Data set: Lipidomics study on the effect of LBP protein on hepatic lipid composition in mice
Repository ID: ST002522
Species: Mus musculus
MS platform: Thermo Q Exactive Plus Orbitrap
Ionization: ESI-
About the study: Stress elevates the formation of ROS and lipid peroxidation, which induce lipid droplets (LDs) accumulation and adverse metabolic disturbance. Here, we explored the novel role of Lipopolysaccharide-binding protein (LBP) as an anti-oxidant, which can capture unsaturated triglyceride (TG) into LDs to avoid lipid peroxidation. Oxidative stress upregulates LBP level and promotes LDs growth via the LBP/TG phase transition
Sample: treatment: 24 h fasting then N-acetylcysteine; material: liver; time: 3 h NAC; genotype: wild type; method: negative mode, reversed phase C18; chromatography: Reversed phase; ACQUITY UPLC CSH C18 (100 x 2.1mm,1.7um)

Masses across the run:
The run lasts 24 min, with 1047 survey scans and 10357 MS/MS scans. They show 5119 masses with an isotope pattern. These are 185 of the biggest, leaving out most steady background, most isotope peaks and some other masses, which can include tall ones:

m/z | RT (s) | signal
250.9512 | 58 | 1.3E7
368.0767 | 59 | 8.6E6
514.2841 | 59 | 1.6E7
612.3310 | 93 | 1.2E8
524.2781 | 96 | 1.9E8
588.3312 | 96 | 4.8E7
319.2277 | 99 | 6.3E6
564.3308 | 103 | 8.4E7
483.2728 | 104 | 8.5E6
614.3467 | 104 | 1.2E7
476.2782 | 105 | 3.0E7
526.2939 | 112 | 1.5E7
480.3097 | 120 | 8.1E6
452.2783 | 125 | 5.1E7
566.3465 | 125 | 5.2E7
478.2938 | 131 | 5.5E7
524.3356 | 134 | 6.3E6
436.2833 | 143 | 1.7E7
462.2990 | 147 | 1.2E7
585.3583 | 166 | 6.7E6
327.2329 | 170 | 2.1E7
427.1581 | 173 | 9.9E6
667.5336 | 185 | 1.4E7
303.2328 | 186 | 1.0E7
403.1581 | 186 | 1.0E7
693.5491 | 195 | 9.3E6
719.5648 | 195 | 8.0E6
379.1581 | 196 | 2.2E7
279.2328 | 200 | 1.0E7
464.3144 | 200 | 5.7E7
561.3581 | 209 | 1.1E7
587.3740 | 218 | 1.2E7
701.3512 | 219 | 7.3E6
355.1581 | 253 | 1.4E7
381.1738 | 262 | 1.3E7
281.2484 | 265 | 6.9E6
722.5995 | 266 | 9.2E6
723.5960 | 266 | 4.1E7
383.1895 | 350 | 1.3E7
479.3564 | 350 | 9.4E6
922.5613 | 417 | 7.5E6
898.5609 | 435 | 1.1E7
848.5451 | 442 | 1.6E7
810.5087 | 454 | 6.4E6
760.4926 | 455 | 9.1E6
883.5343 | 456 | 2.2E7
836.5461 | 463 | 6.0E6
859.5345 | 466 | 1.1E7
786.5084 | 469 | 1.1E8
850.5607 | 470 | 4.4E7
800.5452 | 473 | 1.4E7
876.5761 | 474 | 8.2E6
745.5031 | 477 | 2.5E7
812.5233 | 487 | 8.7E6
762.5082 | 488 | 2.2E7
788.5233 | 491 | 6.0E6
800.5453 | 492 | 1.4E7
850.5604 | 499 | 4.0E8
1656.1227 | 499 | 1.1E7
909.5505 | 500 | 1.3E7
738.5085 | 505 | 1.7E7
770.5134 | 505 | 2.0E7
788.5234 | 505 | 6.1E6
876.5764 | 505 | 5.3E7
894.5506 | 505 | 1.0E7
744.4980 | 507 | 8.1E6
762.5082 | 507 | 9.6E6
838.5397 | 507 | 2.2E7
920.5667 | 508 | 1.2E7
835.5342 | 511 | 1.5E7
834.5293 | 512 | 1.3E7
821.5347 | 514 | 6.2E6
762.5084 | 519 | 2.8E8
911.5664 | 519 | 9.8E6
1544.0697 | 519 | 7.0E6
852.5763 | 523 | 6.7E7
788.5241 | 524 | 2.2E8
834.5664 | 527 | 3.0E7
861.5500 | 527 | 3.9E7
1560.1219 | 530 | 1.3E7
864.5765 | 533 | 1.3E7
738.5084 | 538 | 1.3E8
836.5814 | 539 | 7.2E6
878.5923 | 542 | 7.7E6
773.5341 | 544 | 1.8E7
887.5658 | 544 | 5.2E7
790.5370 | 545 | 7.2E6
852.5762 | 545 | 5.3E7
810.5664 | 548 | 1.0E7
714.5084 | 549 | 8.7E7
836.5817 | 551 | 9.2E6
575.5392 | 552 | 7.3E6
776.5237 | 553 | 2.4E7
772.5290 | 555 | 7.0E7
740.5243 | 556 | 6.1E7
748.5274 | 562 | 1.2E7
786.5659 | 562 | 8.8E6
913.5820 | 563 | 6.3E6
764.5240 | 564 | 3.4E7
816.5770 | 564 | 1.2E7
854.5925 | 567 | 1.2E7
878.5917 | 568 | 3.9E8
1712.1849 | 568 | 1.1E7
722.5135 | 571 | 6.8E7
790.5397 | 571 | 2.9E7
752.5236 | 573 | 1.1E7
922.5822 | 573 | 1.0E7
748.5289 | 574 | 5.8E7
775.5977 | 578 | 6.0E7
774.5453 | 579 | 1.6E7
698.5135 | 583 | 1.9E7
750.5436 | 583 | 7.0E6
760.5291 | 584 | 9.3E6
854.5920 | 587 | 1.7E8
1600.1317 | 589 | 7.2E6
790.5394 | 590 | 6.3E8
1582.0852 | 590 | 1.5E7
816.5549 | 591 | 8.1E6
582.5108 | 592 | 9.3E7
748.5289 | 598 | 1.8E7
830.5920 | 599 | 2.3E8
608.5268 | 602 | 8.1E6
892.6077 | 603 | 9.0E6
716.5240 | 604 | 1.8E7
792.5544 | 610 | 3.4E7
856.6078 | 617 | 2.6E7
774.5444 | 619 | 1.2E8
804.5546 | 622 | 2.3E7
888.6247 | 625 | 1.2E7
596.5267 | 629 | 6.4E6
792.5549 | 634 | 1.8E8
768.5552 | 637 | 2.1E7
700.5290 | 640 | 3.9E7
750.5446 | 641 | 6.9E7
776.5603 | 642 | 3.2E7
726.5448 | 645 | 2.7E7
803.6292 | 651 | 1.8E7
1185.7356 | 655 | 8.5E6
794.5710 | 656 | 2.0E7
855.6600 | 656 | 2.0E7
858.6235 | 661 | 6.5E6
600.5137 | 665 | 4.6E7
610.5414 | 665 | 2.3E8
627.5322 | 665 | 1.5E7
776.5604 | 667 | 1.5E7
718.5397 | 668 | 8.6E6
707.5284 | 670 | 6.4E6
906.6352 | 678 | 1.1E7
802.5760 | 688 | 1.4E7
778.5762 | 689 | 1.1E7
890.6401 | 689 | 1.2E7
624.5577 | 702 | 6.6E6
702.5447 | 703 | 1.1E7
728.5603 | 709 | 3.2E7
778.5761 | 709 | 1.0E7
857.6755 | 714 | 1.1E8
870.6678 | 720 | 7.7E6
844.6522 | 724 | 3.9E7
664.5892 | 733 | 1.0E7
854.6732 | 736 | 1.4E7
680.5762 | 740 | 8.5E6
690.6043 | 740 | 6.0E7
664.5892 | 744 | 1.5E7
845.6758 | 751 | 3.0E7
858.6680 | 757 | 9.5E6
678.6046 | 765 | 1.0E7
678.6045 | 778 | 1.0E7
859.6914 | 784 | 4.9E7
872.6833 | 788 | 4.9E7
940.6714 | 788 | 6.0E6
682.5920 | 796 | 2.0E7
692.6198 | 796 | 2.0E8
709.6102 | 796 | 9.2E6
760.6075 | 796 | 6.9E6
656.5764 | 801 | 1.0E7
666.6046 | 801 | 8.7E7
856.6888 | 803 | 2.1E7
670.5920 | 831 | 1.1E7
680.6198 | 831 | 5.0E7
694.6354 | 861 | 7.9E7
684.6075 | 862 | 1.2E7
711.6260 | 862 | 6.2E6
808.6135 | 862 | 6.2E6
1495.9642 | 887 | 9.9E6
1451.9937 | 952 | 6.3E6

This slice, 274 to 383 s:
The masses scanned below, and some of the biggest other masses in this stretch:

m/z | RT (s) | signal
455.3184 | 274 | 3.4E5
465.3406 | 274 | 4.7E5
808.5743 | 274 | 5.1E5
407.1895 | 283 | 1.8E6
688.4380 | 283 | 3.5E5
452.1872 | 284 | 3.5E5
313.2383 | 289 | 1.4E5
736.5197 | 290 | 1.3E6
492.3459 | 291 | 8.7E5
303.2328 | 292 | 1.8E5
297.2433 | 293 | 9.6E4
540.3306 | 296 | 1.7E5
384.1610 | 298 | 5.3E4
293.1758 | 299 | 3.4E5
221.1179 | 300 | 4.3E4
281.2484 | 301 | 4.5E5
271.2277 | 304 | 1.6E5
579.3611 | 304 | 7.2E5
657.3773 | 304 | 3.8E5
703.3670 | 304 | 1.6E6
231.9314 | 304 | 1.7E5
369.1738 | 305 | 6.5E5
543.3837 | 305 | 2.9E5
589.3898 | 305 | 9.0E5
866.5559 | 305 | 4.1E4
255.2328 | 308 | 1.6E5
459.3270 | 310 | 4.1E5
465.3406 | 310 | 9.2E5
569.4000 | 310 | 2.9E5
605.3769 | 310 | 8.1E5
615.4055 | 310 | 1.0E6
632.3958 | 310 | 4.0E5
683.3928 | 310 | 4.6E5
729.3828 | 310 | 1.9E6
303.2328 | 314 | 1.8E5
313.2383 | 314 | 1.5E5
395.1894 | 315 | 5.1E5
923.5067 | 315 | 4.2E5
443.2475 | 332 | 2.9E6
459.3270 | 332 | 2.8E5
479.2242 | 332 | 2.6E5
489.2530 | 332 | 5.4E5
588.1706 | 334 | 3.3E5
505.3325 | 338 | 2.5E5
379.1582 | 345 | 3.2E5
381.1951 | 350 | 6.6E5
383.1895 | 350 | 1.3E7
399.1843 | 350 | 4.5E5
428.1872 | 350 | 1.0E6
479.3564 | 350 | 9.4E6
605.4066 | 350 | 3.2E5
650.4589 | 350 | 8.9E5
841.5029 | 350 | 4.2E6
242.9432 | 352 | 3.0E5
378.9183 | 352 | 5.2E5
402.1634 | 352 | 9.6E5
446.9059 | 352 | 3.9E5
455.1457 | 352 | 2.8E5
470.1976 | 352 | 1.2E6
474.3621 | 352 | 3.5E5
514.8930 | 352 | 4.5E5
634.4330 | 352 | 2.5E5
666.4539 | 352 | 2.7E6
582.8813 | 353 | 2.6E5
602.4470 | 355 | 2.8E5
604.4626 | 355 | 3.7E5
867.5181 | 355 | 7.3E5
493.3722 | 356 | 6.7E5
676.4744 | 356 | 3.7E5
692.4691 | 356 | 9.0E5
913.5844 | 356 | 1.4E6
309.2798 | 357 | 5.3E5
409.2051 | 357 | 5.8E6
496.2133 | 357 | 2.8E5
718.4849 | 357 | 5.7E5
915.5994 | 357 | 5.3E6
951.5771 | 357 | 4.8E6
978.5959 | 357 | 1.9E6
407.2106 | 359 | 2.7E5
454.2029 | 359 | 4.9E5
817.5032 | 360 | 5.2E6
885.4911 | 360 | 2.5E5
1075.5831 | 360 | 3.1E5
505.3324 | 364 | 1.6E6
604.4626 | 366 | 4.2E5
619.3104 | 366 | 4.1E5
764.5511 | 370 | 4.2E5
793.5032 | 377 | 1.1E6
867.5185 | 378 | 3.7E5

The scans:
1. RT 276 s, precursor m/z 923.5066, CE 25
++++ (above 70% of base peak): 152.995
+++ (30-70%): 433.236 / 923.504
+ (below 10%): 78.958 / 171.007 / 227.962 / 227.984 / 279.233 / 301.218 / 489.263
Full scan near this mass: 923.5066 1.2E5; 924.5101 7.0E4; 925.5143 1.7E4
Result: Level 3: C45H82O15P2 | [M-H]- | *OCC(O)COP(=O)(O)OCC(O)COP(=O)(O)OCC(O)CO* with * = 2 chains, 36:4 in total or isomer. Sum composition; the individual chains are not resolved.

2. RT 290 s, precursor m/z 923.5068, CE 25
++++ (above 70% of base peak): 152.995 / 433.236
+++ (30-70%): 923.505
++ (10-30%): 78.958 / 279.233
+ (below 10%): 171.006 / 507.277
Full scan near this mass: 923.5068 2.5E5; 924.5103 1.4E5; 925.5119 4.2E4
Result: Fragment formulas: 433.236 C21H38O7P-, 279.233 C18H31O2-, 152.995 C3H6O5P-. *OCC(O)COP(=O)(O)OCC(O)COP(=O)(O)OCC(O)CO* with * = 2 chains, 36:4 in total, C45H82O15P2, [M-H]- (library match). Sum composition; the individual chains are not resolved.

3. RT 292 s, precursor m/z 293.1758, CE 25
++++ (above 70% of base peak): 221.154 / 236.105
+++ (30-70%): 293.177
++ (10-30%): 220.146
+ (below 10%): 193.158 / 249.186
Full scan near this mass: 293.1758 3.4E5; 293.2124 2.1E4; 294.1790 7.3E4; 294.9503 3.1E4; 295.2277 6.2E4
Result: Composition C17H25O4-; not identified further. Estimated probability 1.00.

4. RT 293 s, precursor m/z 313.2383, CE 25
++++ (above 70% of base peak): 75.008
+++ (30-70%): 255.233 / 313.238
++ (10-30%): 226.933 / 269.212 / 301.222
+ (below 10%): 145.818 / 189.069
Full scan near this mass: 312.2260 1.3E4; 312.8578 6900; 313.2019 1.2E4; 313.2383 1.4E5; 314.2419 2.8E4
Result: Ion C18H33O4-, likely [M-H]- of C18H34O4; structure open.

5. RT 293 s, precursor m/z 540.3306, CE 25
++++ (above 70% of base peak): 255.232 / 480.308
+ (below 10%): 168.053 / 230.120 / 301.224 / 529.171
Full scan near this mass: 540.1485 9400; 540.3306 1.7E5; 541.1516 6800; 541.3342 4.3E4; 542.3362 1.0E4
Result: LPC 16:0, C24H50NO7P, [M+HCOO]-; lysophosphatidylcholine by its class-specific fragments. The spectrum gives chain length, not branching or attachment site.

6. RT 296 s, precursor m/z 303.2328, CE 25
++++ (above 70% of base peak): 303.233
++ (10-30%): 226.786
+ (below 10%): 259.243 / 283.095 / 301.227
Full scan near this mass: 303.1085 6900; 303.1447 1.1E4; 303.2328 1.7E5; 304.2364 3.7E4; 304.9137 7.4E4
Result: Precursor loses CO2 to 259.243. Composition C20H31O2-; not identified further. A better scan would help confirm this.

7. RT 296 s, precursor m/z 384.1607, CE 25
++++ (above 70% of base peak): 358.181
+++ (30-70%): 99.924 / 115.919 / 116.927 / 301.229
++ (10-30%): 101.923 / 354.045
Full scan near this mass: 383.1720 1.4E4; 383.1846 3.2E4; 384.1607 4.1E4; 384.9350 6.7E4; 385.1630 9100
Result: Reads as iron adduct ion (FeC18H32O5-). Estimated probability 0.64.

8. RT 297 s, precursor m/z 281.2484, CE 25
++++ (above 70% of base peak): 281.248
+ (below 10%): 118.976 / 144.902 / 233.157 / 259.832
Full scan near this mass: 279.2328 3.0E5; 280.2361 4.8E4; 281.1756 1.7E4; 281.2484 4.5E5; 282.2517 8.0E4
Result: Best ion formula, uncertain: C18H33O2-.

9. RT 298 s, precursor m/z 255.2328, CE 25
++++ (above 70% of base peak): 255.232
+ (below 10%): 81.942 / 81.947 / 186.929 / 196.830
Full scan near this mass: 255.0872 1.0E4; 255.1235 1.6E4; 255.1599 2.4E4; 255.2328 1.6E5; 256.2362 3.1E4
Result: Best ion formula, uncertain: C16H31O2-.

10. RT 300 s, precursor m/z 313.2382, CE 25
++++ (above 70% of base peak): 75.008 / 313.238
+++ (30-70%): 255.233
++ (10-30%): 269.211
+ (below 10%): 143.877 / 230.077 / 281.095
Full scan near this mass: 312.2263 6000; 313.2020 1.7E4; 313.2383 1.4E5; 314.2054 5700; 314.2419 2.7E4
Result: Fragment formulas: 269.211 C16H29O3-, 255.233 C16H31O2-. Ion C18H33O4-, likely [M-H]- of C18H34O4; structure open.

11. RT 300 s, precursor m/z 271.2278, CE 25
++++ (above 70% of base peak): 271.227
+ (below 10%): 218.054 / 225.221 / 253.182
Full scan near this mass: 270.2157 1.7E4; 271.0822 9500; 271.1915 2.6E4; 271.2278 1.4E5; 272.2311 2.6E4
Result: Precursor loses CH2O2 to 225.221. Composition C16H31O3-; not identified further. A better scan would help confirm this.

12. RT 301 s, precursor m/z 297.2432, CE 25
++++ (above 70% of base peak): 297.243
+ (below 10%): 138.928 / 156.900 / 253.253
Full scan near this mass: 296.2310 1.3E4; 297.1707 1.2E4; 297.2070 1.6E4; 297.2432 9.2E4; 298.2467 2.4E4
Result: Precursor loses CO2 to 253.253. Best ion formula, uncertain: C18H33O3-.

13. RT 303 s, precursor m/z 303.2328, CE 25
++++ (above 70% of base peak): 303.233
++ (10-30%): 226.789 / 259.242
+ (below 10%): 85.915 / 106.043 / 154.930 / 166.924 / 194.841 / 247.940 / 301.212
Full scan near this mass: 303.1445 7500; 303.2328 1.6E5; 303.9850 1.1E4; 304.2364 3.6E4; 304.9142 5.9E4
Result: Precursor loses CO2 to 259.242. Best ion formula, uncertain: C20H31O2-. A better scan would help confirm this.

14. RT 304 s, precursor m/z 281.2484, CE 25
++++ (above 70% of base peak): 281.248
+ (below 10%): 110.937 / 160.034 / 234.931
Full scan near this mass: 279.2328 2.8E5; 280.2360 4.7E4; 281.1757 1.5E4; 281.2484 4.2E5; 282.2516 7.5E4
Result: Best ion formula, uncertain: C18H33O2-.

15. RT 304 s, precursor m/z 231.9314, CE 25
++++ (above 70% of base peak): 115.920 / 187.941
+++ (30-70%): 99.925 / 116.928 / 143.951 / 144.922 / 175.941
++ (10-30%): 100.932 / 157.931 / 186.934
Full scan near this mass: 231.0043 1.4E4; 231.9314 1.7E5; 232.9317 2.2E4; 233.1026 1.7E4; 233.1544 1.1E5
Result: Reads as inorganic or metal-containing ion. Estimated probability 0.80.

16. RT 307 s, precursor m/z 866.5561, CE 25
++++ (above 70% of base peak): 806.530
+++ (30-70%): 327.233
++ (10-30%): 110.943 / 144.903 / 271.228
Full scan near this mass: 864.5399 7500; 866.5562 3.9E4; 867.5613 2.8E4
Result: Best ion formula, uncertain: C47H81NO11P-.

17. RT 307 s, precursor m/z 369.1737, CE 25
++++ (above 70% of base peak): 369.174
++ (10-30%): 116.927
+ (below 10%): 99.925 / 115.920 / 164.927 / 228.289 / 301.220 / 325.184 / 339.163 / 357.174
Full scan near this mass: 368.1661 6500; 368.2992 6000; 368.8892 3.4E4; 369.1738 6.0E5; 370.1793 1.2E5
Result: Precursor loses CH2O to 339.163, CO2 to 325.184. No formula scored well. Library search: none.

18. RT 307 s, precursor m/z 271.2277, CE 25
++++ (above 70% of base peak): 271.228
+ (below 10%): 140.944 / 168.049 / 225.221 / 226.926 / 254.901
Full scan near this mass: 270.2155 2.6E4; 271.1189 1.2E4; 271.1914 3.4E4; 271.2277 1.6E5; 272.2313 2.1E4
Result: Precursor loses CH2O2 to 225.221. Composition C16H31O3-; not identified further. A better scan would help confirm this.

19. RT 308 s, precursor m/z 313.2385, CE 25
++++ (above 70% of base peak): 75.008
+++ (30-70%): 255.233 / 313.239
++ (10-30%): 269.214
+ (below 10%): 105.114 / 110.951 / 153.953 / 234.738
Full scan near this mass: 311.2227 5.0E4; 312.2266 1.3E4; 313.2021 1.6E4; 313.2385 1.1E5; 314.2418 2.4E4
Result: Best ion formula, uncertain: C18H33O4-. A better scan would help confirm this.

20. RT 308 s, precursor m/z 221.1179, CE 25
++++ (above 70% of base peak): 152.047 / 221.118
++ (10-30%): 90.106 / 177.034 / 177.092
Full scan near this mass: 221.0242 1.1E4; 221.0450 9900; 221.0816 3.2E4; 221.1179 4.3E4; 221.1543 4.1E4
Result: Best ion formula, uncertain: C13H17O3-. Estimated probability 0.89. The spectrum may be mixed.

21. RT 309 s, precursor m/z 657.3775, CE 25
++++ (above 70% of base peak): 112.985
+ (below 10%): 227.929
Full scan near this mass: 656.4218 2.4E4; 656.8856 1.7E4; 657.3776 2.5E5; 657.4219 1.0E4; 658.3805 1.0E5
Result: Best ion formula, uncertain: C31H58N2NaO9S-. Another ion of the same compound would help confirm this. Estimated probability 0.57.

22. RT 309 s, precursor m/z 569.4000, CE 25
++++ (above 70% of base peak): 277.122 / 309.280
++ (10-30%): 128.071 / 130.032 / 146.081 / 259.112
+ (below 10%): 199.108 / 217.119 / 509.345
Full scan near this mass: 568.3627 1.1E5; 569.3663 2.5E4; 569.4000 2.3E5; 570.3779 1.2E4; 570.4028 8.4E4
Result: Best ion formula, uncertain: C31H57N2O5S-. Another ion of the same compound would help confirm this. Estimated probability 0.78.

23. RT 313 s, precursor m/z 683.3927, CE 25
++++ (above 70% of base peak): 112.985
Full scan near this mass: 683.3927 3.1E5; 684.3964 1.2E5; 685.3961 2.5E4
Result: Comes out with scan 22, and the two masses fit one molecule, C31H58N2O5S, as [M-H]- there and [M+CF3COO]- here. From this scan alone: Best ion formula, uncertain: C33H60N2NaO9S-. Another ion of the same compound would help confirm this.

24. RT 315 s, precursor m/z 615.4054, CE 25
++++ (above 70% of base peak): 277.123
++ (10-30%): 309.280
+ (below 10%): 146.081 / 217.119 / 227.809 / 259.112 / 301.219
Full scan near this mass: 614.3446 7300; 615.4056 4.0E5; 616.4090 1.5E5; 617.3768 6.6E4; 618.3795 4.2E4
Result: Comes out with scan 22, and together they fit one molecule, C31H58N2O5S, as [M-H]- there and [M+HCOO]- here. The ion is then C32H59N2O7S-.

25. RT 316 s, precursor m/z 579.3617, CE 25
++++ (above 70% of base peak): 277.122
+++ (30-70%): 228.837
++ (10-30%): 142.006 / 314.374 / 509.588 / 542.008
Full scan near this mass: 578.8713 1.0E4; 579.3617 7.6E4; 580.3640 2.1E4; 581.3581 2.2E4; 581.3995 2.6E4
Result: Ion C29H56ClN2O5S-, likely [M+Cl]- of C29H56N2O5S; structure open. A better scan would help confirm this. Estimated probability 0.82.
Possible structures for C29H56N2O5S [M+Cl]- (probability):
CCCCCCCCCCCCCCCCCC(=O)SCCNC(=O)CCNC(=O)C(O)C(C)(C)CO (in silico), p=0.18
other, p=0.82

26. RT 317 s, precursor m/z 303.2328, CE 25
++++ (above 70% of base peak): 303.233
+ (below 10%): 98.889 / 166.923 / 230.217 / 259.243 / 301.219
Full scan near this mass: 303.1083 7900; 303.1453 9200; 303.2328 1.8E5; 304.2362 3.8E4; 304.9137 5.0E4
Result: Precursor loses CO2 to 259.243. Best ion formula, uncertain: C20H31O2-.

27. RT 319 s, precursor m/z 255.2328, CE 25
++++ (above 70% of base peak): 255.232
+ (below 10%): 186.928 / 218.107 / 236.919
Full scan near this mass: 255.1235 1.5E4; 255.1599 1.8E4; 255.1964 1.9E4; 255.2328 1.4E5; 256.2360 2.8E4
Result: Reads as inorganic or metal-containing ion. A better scan would help confirm this. Estimated probability 0.78.

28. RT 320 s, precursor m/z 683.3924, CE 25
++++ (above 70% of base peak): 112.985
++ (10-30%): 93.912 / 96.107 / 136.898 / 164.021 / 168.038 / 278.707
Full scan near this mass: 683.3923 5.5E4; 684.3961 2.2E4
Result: Elutes with scan 22, and together they fit one molecule, C31H58N2O5S, as [M-H]- there and [M+CF3COO]- here. Without that clue: Best ion formula, uncertain: C33H60N2NaO9S-. Another ion of the same compound would help confirm this. Estimated probability 0.59.

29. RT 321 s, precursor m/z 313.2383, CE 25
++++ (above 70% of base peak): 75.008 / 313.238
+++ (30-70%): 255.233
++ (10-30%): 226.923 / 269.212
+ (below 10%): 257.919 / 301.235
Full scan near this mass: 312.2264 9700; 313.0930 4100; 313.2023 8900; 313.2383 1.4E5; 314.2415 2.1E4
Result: Ion C18H33O4-, likely [M-H]- of C18H34O4; structure open.

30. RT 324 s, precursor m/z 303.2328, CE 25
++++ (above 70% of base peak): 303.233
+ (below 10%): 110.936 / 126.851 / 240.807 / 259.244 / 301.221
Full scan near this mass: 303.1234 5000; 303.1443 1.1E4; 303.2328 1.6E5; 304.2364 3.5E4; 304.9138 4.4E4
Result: Precursor loses CO2 to 259.244. Best ion formula, uncertain: C20H31O2-.

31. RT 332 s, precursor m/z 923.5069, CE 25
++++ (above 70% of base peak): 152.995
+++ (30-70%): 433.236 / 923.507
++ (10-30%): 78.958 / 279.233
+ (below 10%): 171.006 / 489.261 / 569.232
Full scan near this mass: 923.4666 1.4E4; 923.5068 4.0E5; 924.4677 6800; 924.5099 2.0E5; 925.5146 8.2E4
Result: Assigned ions: 489.261 C24H42O8P-, 433.236 C21H38O7P-, 279.233 C18H31O2-, 152.995 C3H6O5P-. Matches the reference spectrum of *OCC(O)COP(=O)(O)OCC(O)COP(=O)(O)OCC(O)CO* with * = 2 chains, 36:4 in total: C45H82O15P2, ion [M-H]-.

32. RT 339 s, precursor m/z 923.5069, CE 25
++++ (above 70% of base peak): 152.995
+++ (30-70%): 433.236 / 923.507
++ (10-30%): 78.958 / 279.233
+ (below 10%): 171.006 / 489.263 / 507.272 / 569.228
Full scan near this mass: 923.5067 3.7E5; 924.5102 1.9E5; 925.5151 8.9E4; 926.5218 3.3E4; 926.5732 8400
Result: Characteristic ions: 279.233 fatty acyl carboxylate 18:2, 152.995 glycerophosphate minus water. Lipid *OCC(O)COP(=O)(O)OCC(O)COP(=O)(O)OCC(O)CO* with * = 2 chains, 36:4 in total (C45H82O15P2, [M-H]-), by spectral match.

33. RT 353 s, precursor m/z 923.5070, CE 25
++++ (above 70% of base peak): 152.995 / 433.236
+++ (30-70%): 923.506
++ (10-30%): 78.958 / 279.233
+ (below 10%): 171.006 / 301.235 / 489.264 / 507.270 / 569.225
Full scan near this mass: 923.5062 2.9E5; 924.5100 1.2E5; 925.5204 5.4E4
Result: C45H82O15P2, seen as [M-H]-: *OCC(O)COP(=O)(O)OCC(O)COP(=O)(O)OCC(O)CO* with * = 2 chains, 36:4 in total.

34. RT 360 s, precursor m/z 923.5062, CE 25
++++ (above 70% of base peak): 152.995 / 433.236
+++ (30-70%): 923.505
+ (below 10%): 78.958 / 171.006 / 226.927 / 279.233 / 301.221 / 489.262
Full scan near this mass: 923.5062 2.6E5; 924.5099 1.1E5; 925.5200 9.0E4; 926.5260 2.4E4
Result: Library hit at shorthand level: *OCC(O)COP(=O)(O)OCC(O)COP(=O)(O)OCC(O)CO* with * = 2 chains, 36:4 in total | C45H82O15P2 | [M-H]-.

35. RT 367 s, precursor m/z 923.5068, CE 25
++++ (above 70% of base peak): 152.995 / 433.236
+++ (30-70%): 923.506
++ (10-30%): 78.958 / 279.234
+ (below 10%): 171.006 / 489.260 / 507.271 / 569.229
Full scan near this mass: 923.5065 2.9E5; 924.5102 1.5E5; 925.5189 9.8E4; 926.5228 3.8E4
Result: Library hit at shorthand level: *OCC(O)COP(=O)(O)OCC(O)COP(=O)(O)OCC(O)CO* with * = 2 chains, 36:4 in total | C45H82O15P2 | [M-H]-.

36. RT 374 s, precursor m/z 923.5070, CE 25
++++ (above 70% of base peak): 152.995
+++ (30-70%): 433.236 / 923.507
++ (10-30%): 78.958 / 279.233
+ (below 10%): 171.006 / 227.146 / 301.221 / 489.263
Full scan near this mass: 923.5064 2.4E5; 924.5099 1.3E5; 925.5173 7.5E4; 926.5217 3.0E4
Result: Assigned product ions: 433.236 C21H38O7P-, 279.233 C18H31O2-, 171.006 C3H8O6P-, 152.995 C3H6O5P-. C45H82O15P2, seen as [M-H]-: *OCC(O)COP(=O)(O)OCC(O)COP(=O)(O)OCC(O)CO* with * = 2 chains, 36:4 in total. Sum composition; the individual chains are not resolved.

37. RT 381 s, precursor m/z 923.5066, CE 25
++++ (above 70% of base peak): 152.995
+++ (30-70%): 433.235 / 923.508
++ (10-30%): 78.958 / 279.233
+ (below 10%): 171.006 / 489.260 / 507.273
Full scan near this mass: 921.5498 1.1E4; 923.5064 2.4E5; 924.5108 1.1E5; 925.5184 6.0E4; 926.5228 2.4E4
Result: Diagnostic: 152.995 glycerophosphate minus water. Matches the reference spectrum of *OCC(O)COP(=O)(O)OCC(O)COP(=O)(O)OCC(O)CO* with * = 2 chains, 36:4 in total: C45H82O15P2, ion [M-H]-.

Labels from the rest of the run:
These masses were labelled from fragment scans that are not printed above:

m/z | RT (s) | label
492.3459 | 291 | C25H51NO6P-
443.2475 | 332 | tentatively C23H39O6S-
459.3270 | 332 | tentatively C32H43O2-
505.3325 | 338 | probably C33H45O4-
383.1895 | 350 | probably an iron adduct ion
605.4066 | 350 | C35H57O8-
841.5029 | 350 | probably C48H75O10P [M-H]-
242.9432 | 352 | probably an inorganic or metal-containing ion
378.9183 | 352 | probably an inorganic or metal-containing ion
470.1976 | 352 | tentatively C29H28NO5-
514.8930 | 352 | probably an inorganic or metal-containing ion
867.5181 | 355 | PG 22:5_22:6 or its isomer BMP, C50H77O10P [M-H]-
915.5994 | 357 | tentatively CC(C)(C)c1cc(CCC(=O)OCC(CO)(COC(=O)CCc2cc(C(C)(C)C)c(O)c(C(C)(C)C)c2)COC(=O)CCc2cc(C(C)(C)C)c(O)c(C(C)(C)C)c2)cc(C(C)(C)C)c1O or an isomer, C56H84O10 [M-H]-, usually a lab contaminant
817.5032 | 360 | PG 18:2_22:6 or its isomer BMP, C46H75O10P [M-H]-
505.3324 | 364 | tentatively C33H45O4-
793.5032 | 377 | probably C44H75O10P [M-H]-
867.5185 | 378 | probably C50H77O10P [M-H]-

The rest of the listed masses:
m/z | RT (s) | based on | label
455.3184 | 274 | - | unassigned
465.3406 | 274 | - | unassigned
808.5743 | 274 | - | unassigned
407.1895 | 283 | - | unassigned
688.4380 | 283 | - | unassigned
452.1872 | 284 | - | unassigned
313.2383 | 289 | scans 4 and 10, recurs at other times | probably C18H34O4 [M-H]- (perhaps background, or a peak's tail)
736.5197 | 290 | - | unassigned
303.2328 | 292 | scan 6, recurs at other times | probably C20H31O2- (perhaps background, or a peak's tail)
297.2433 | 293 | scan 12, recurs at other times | tentatively C18H33O3- (perhaps background, or a peak's tail)
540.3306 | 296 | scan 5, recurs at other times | LPC 16:0, C24H50NO7P [M+HCOO]- (perhaps background, or a peak's tail)
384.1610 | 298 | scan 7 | probably an iron adduct ion
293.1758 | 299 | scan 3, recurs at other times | C17H25O4- (perhaps background, or a peak's tail)
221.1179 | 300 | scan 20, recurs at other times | tentatively C13H17O3- (the spectrum may be mixed) (perhaps background, or a peak's tail)
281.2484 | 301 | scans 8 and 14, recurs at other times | tentatively C18H33O2- (perhaps background, or a peak's tail)
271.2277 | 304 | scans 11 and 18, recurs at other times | probably C16H31O3- (perhaps background, or a peak's tail)
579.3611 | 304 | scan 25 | probably C29H56N2O5S [M+Cl]-
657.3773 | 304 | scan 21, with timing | tentatively C31H58N2NaO9S-, though it may just be [M+CF3COO]- of the molecule that gives 579.3611 (C29H56N2O5S)
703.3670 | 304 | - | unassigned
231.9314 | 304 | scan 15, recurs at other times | probably an inorganic or metal-containing ion (perhaps background, or a peak's tail)
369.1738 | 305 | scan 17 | unassigned
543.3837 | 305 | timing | probably [M-H]- of the molecule that gives 579.3611 (C29H56N2O5S)
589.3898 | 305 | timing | probably [M+HCOO]- of the molecule that gives 579.3611 (C29H56N2O5S)
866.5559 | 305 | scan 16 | tentatively C47H81NO11P-
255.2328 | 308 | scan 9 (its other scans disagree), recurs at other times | tentatively C16H31O2- (perhaps background, or a peak's tail)
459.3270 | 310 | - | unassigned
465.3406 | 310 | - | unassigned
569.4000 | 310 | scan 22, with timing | probably [M-H]- of the molecule that gives 615.4055 (tentatively C31H58N2O5S)
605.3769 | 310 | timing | probably [M+Cl]- of the molecule that gives 615.4055 (tentatively C31H58N2O5S)
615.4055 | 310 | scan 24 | tentatively C32H59N2O7S-, which with 569.4000, 605.3769, 632.3958 and 683.3928 fits [M+HCOO]- of C31H58N2O5S
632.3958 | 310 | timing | probably [M+NO3]- of the molecule that gives 615.4055 (tentatively C31H58N2O5S)
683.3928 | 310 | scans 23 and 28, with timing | probably [M+HCOO+HCOONa]- of the molecule that gives 615.4055 (tentatively C31H58N2O5S)
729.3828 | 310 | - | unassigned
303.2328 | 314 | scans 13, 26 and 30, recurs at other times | tentatively C20H31O2- (perhaps background, or a peak's tail)
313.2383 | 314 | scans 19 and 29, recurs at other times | probably C18H34O4 [M-H]- (perhaps background, or a peak's tail)
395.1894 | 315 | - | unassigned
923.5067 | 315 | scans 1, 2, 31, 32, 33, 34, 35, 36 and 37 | probably C45H82O15P2 [M-H]-
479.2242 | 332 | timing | probably [M+Cl]- of the molecule that gives 443.2475 (tentatively C23H40O6S)
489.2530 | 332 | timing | probably [M+HCOO]- of the molecule that gives 443.2475 (tentatively C23H40O6S)
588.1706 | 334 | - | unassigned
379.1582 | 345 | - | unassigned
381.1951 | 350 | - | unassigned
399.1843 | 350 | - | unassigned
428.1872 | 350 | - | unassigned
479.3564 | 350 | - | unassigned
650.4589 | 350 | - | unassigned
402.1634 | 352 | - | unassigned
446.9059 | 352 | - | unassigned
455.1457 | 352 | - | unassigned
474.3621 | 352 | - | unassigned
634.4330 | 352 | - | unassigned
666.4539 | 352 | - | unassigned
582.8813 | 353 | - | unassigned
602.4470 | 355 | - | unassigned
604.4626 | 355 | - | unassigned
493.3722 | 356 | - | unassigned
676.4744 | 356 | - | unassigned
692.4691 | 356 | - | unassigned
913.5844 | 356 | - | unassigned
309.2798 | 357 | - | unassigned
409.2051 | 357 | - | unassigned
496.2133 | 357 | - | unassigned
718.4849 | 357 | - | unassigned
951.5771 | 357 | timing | probably [M+Cl]- of the molecule that gives 915.5994 (C56H84O10), usually a lab contaminant
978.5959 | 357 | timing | probably [M+NO3]- of the molecule that gives 915.5994 (C56H84O10), usually a lab contaminant
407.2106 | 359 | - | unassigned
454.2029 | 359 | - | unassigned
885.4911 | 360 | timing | probably [M-H+HCOONa]- of the molecule that gives 817.5032 (PG 18:2_22:6 or its isomer BMP)
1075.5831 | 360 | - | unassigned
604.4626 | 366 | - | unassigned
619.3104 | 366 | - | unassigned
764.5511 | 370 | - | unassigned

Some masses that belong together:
- At 304 s, 3 masses probably come from one molecule, C29H56N2O5S: 579.3611 [M+Cl]-, 543.3837 [M-H]- and 589.3898 [M+HCOO]-.
- At 310 s, 5 masses probably come from one molecule, C31H58N2O5S: 615.4055 [M+HCOO]-, 569.4000 [M-H]-, 605.3769 [M+Cl]-, 632.3958 [M+NO3]- and 683.3928 [M+HCOO+HCOONa]-.
- At 332 s, 3 masses probably come from one molecule, C23H40O6S: 443.2475 [M-H]-, 489.2530 [M+HCOO]- and 479.2242 [M+Cl]-.
- At 357 s, 3 masses probably come from one molecule, tentatively CC(C)(C)c1cc(CCC(=O)OCC(CO)(COC(=O)CCc2cc(C(C)(C)C)c(O)c(C(C)(C)C)c2)COC(=O)CCc2cc(C(C)(C)C)c(O)c(C(C)(C)C)c2)cc(C(C)(C)C)c1O or an isomer (C56H84O10), usually a lab contaminant: 915.5994 [M-H]-, 951.5771 [M+Cl]- and 978.5959 [M+NO3]-.
- At 360 s, 2 masses probably come from one molecule, PG 18:2_22:6 or its isomer BMP (C46H75O10P): 817.5032 [M-H]- and 885.4911 [M-H+HCOONa]-.